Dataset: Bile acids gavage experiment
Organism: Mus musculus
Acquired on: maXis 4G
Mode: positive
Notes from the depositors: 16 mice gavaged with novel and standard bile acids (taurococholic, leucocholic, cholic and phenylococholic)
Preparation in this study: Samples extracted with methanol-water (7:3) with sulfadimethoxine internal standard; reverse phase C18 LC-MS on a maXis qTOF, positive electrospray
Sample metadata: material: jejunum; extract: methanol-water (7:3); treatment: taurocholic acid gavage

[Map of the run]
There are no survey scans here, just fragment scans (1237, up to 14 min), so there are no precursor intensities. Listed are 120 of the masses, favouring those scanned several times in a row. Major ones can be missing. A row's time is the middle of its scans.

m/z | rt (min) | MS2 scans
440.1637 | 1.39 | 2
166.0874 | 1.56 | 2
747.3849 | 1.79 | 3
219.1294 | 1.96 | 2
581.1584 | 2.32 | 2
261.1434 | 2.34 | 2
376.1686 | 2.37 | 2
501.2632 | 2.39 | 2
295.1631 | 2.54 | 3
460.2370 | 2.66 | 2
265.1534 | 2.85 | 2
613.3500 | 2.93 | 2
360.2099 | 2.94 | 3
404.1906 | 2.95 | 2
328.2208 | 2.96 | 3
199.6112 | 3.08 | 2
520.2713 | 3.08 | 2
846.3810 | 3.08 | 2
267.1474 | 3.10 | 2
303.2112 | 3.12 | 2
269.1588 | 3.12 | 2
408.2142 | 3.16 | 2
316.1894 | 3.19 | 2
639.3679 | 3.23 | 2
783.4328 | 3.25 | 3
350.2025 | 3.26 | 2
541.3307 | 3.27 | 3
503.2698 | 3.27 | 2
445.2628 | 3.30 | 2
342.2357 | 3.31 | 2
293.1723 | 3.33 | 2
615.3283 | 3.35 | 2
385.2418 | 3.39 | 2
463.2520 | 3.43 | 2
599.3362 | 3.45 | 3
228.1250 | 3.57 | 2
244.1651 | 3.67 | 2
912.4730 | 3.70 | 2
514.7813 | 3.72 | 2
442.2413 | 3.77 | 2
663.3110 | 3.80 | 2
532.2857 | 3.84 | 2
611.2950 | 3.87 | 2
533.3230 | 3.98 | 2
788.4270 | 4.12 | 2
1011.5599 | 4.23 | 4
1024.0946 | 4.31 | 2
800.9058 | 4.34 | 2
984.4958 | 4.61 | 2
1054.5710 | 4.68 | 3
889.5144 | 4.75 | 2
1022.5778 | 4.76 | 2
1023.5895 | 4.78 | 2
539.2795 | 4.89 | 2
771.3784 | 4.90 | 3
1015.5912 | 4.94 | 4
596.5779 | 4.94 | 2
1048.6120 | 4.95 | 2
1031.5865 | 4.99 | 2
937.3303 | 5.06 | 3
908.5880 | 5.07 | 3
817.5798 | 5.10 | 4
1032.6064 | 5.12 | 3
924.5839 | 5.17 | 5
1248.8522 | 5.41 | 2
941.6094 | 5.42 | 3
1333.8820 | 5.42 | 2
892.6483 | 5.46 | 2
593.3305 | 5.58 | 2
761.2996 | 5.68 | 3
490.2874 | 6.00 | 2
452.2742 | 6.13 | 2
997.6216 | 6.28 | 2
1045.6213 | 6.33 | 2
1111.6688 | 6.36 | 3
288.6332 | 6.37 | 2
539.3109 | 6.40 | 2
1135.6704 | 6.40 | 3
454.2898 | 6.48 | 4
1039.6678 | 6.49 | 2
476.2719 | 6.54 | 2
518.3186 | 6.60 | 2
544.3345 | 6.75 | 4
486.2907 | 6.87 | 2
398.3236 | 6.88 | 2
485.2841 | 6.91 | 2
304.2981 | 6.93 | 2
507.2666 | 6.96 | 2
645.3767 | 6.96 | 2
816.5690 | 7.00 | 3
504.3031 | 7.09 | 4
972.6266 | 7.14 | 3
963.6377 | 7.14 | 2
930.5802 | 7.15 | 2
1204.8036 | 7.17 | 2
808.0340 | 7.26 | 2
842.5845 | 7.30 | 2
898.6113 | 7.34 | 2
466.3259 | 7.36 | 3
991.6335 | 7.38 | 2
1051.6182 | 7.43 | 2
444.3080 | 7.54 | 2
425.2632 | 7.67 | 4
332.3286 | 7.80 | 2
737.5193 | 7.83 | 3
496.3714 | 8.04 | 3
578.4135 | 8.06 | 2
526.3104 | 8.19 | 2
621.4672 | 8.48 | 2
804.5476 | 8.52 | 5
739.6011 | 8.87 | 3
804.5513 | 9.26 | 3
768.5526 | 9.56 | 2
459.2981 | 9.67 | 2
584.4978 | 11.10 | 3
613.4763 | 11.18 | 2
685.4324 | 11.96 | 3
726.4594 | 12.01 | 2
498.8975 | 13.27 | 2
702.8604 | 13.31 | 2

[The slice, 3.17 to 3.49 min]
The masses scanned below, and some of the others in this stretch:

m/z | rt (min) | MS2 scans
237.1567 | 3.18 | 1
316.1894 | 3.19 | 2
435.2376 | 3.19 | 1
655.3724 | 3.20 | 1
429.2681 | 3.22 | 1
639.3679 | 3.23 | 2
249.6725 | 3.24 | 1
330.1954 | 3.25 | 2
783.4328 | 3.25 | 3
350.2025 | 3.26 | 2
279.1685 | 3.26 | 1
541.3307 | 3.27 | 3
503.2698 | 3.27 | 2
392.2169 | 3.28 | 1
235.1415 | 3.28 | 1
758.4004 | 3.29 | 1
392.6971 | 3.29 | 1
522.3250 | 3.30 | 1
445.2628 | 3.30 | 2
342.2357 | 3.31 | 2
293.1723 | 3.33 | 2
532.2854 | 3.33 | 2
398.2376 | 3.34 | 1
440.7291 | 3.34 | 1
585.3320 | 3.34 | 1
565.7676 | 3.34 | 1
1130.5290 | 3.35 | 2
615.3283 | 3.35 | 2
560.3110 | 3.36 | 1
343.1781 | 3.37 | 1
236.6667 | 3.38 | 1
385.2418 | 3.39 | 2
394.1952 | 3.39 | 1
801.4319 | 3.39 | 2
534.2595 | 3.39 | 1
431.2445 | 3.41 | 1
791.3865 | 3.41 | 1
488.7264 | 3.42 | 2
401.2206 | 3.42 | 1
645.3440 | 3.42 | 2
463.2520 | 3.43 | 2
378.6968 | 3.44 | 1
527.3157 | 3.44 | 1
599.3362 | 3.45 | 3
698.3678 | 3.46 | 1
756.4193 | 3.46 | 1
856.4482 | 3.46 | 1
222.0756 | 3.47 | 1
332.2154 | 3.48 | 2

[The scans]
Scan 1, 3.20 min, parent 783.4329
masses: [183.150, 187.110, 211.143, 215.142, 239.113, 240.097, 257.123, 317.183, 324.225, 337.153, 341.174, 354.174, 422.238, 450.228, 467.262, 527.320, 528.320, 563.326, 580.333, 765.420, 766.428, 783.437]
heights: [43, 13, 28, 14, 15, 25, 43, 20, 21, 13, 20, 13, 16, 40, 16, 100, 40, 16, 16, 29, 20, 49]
No confident formula. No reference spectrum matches.

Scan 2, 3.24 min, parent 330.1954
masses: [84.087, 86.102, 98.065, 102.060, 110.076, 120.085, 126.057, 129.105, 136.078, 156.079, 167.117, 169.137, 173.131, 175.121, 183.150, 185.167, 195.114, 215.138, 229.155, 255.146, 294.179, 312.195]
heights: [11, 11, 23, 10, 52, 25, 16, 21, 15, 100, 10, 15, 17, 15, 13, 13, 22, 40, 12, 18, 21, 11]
No confident formula. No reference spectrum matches.

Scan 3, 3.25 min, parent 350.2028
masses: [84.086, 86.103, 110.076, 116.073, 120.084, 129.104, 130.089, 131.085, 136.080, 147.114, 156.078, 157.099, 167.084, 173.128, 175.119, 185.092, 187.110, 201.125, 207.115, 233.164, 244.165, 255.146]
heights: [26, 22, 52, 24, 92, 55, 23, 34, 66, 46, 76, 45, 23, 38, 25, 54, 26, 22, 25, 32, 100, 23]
No confident formula. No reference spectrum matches.

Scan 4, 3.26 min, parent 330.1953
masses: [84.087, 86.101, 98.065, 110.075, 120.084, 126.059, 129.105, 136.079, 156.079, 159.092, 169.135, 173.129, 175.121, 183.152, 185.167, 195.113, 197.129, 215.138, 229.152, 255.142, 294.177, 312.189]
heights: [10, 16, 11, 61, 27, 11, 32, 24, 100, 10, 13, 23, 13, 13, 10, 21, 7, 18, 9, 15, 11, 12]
Precursor loses 2 H2O to 294.177. Fragments with one fitting formula: 159.092 C10H11N2+. No confident formula. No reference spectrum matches.

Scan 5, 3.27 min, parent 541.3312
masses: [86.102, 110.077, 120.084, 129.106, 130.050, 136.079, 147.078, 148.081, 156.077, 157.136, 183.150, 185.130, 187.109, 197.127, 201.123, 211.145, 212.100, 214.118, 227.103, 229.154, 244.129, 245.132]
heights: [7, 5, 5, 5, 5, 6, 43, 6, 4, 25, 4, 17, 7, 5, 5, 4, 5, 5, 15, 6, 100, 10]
C25H45N6O7+; most likely C25H44N6O7 as [M+H]+. No structure assigned.
Annotated peaks: m/z 244.129 C10H18N3O4+; m/z 229.154 C11H21N2O3+; m/z 227.103 C10H15N2O4+; m/z 214.118 C9H16N3O3+; m/z 211.145 C11H19N2O2+; m/z 201.123 C9H17N2O3+; m/z 187.109 C8H15N2O3+; m/z 156.077 C6H10N3O2+; m/z 147.078 C8H9N3+•; m/z 130.050 C5H8NO3+

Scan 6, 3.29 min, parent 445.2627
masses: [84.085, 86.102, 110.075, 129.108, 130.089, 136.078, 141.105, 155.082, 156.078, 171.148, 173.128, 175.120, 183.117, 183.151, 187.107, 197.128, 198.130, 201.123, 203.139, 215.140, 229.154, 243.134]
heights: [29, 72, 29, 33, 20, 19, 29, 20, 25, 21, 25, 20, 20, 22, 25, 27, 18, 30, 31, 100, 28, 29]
Tentative composition C20H37N4O7+.
Annotated peaks: m/z 243.134 C11H19N2O4+; m/z 215.140 C10H19N2O3+; m/z 203.139 C9H19N2O3+; m/z 201.123 C9H17N2O3+; m/z 197.128 C10H17N2O2+; m/z 183.117 C14H15+; m/z 173.128 C8H17N2O2+; m/z 155.082 C7H11N2O2+

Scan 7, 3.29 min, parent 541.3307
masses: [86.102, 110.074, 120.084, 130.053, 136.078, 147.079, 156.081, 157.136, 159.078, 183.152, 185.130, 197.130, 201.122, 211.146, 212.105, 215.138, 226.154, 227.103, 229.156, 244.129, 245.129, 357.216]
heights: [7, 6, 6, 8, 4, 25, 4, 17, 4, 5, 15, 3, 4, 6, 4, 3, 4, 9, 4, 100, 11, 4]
C25H45N6O7+; most likely C25H44N6O7 as [M+H]+. No structure assigned.
Annotated peaks: m/z 245.129 C14H17N2O2+; m/z 244.129 C10H18N3O4+; m/z 147.079 C8H9N3+•

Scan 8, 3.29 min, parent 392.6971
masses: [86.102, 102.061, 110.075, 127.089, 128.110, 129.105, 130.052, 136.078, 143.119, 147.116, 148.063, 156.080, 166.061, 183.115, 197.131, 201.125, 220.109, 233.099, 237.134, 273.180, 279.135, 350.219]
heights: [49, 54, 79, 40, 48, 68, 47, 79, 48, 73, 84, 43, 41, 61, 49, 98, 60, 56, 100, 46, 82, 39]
Fragments with one fitting formula: 156.080 C11H10N+. No confident formula. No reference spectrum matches.

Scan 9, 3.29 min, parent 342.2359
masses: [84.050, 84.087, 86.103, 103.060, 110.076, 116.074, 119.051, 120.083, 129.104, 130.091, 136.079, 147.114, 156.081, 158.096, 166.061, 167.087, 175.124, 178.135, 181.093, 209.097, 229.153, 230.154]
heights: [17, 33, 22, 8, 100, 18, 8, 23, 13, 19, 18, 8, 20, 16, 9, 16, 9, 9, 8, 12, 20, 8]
The ion is C17H32N3O4+. This scan alone may not settle the call. Some main peaks are unassigned, so the spectrum may be mixed.

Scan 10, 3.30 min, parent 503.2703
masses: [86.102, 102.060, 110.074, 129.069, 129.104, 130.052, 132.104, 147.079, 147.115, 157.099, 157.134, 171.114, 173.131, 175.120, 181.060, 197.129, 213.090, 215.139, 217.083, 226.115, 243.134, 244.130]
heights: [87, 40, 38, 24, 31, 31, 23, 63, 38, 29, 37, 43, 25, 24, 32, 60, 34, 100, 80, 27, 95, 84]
Fragments with one fitting formula: 157.134 C8H17N2O+, 129.069 C10H9+. No confident formula. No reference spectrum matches.

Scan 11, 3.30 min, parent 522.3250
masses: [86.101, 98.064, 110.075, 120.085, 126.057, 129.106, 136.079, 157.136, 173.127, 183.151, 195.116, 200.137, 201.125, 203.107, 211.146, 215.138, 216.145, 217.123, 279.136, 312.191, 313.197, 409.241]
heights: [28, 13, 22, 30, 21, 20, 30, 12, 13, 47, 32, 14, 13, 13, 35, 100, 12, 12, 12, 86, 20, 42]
Tentative composition C26H44N5O6+.

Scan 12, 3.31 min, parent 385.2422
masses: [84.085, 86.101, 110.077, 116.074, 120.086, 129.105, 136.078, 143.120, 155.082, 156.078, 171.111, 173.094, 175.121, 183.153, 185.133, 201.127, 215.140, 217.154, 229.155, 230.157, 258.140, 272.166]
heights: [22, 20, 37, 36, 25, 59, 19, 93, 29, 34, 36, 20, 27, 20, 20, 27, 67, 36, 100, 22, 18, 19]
Tentative composition C18H33N4O5+.

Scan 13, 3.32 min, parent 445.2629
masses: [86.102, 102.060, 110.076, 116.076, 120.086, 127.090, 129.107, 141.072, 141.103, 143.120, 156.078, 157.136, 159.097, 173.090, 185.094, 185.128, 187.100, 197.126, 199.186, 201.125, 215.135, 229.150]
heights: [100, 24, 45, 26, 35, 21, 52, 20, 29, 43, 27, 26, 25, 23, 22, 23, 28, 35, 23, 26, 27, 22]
Tentative composition C20H37N4O7+. This scan alone may not settle the call. Some main peaks are unassigned, so the spectrum may be mixed.

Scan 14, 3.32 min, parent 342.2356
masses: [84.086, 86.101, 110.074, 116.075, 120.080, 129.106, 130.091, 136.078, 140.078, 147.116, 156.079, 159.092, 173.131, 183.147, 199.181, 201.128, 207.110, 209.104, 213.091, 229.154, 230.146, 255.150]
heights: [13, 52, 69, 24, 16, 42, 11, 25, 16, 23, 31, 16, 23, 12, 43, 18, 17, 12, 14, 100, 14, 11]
The ion is C17H32N3O4+. This scan alone may not settle the call.

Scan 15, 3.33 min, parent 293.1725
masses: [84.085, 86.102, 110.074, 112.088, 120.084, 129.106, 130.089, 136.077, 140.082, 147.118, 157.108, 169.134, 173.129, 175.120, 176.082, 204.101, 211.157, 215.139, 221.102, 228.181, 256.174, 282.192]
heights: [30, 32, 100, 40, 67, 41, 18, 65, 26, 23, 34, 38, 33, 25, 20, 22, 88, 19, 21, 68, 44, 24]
Fragments with one fitting formula: 173.129 C8H17N2O2+, 169.134 C9H17N2O+, 157.108 C6H13N4O+. No confident formula. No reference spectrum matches.

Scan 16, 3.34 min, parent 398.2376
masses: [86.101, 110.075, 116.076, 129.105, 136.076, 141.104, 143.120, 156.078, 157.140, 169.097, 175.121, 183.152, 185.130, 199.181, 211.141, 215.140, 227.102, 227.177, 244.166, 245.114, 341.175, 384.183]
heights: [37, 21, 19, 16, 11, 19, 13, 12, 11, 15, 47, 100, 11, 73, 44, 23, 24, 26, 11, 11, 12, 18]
Tentative composition C18H32N5O5+. The call may need more than this one scan.

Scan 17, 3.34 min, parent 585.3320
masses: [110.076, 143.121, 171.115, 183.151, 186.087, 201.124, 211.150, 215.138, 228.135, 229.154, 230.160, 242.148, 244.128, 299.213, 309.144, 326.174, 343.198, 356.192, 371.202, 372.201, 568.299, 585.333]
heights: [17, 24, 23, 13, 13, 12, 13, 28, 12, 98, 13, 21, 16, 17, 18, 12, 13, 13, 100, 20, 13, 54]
No confident formula. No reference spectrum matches.

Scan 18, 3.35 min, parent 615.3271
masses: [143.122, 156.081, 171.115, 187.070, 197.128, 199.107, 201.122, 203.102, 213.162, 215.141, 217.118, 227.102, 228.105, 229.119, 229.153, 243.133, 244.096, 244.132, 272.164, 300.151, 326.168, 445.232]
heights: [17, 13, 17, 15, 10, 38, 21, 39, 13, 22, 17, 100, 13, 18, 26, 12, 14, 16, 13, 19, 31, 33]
Fragments with one fitting formula: 156.081 C11H10N+. No confident formula. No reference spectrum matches.

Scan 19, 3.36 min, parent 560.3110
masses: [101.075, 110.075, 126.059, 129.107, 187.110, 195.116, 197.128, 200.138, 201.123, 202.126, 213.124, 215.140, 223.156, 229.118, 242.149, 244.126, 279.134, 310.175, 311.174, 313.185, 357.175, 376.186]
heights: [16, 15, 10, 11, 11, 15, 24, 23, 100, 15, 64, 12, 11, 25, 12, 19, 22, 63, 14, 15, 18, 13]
No confident formula. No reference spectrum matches.

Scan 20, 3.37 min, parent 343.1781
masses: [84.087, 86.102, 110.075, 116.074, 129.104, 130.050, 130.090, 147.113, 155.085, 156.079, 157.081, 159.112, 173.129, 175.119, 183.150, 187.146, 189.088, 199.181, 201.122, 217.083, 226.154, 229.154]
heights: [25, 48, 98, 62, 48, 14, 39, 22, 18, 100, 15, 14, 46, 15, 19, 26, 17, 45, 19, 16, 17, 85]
Fragments with one fitting formula: 155.085 C12H11+, 147.113 C6H15N2O2+, 130.050 C5H8NO3+. No confident formula. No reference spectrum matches.

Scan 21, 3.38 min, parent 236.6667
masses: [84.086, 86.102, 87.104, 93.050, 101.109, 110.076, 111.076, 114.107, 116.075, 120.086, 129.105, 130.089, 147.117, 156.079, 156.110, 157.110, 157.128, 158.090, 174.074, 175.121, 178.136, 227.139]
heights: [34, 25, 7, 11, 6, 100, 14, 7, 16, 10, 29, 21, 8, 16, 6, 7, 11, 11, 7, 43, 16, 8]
No confident formula. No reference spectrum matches.

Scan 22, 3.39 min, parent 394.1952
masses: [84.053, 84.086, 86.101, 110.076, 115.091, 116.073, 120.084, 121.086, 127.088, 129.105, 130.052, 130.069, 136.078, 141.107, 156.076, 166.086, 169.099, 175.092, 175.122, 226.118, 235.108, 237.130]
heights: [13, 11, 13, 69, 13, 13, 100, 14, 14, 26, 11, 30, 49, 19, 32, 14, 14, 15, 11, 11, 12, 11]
Tentative composition C19H28N3O6+. Some main peaks are unassigned, so the spectrum may be mixed.

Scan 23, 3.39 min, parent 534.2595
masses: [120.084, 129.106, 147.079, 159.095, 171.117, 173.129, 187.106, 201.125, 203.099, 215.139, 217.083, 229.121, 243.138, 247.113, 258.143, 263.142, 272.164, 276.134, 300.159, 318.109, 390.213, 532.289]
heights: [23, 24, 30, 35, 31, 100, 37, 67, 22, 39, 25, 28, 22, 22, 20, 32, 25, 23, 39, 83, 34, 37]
Fragments with one fitting formula: 171.117 C13H15+. No confident formula. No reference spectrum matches.

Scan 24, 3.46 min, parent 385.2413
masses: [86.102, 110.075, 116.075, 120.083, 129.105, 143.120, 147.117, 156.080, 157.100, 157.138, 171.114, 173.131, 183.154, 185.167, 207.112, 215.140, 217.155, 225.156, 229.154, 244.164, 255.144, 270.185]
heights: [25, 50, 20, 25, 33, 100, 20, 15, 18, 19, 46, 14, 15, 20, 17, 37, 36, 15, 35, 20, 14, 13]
Fragments with one fitting formula: 156.080 C11H10N+, 147.117 C11H15+. No confident formula. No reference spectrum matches.

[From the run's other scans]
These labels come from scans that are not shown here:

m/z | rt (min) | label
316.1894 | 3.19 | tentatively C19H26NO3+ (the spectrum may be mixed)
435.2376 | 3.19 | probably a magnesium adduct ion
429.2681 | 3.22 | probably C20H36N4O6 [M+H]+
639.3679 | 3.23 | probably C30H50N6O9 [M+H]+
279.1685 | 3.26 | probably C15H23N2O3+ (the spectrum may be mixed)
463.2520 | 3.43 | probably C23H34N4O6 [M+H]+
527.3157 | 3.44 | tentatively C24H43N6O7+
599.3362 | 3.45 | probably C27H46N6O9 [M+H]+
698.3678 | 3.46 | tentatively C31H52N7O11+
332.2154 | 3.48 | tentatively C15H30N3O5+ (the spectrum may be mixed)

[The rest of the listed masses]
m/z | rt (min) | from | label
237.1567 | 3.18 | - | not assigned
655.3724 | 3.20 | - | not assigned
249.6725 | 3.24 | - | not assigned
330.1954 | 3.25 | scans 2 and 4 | not assigned
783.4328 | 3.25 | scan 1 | not assigned
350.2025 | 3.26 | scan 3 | not assigned
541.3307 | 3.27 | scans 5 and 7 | probably C25H44N6O7 [M+H]+
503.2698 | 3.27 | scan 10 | not assigned
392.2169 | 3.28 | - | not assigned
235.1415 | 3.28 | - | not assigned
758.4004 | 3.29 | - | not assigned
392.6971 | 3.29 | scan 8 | not assigned
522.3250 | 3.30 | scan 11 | tentatively C26H44N5O6+
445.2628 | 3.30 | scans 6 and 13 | tentatively C20H37N4O7+
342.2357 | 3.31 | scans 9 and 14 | probably C17H32N3O4+ (the spectrum may be mixed)
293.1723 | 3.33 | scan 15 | not assigned
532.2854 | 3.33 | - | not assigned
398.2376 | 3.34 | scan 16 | tentatively C18H32N5O5+
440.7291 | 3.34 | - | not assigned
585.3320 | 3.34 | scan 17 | not assigned
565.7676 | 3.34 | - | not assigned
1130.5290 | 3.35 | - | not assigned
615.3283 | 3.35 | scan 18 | not assigned
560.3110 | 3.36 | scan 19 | not assigned
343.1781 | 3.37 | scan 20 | not assigned
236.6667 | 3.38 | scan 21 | not assigned
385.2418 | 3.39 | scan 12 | tentatively C18H33N4O5+
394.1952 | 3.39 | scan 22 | tentatively C19H28N3O6+ (the spectrum may be mixed)
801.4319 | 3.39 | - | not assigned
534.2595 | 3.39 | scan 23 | not assigned
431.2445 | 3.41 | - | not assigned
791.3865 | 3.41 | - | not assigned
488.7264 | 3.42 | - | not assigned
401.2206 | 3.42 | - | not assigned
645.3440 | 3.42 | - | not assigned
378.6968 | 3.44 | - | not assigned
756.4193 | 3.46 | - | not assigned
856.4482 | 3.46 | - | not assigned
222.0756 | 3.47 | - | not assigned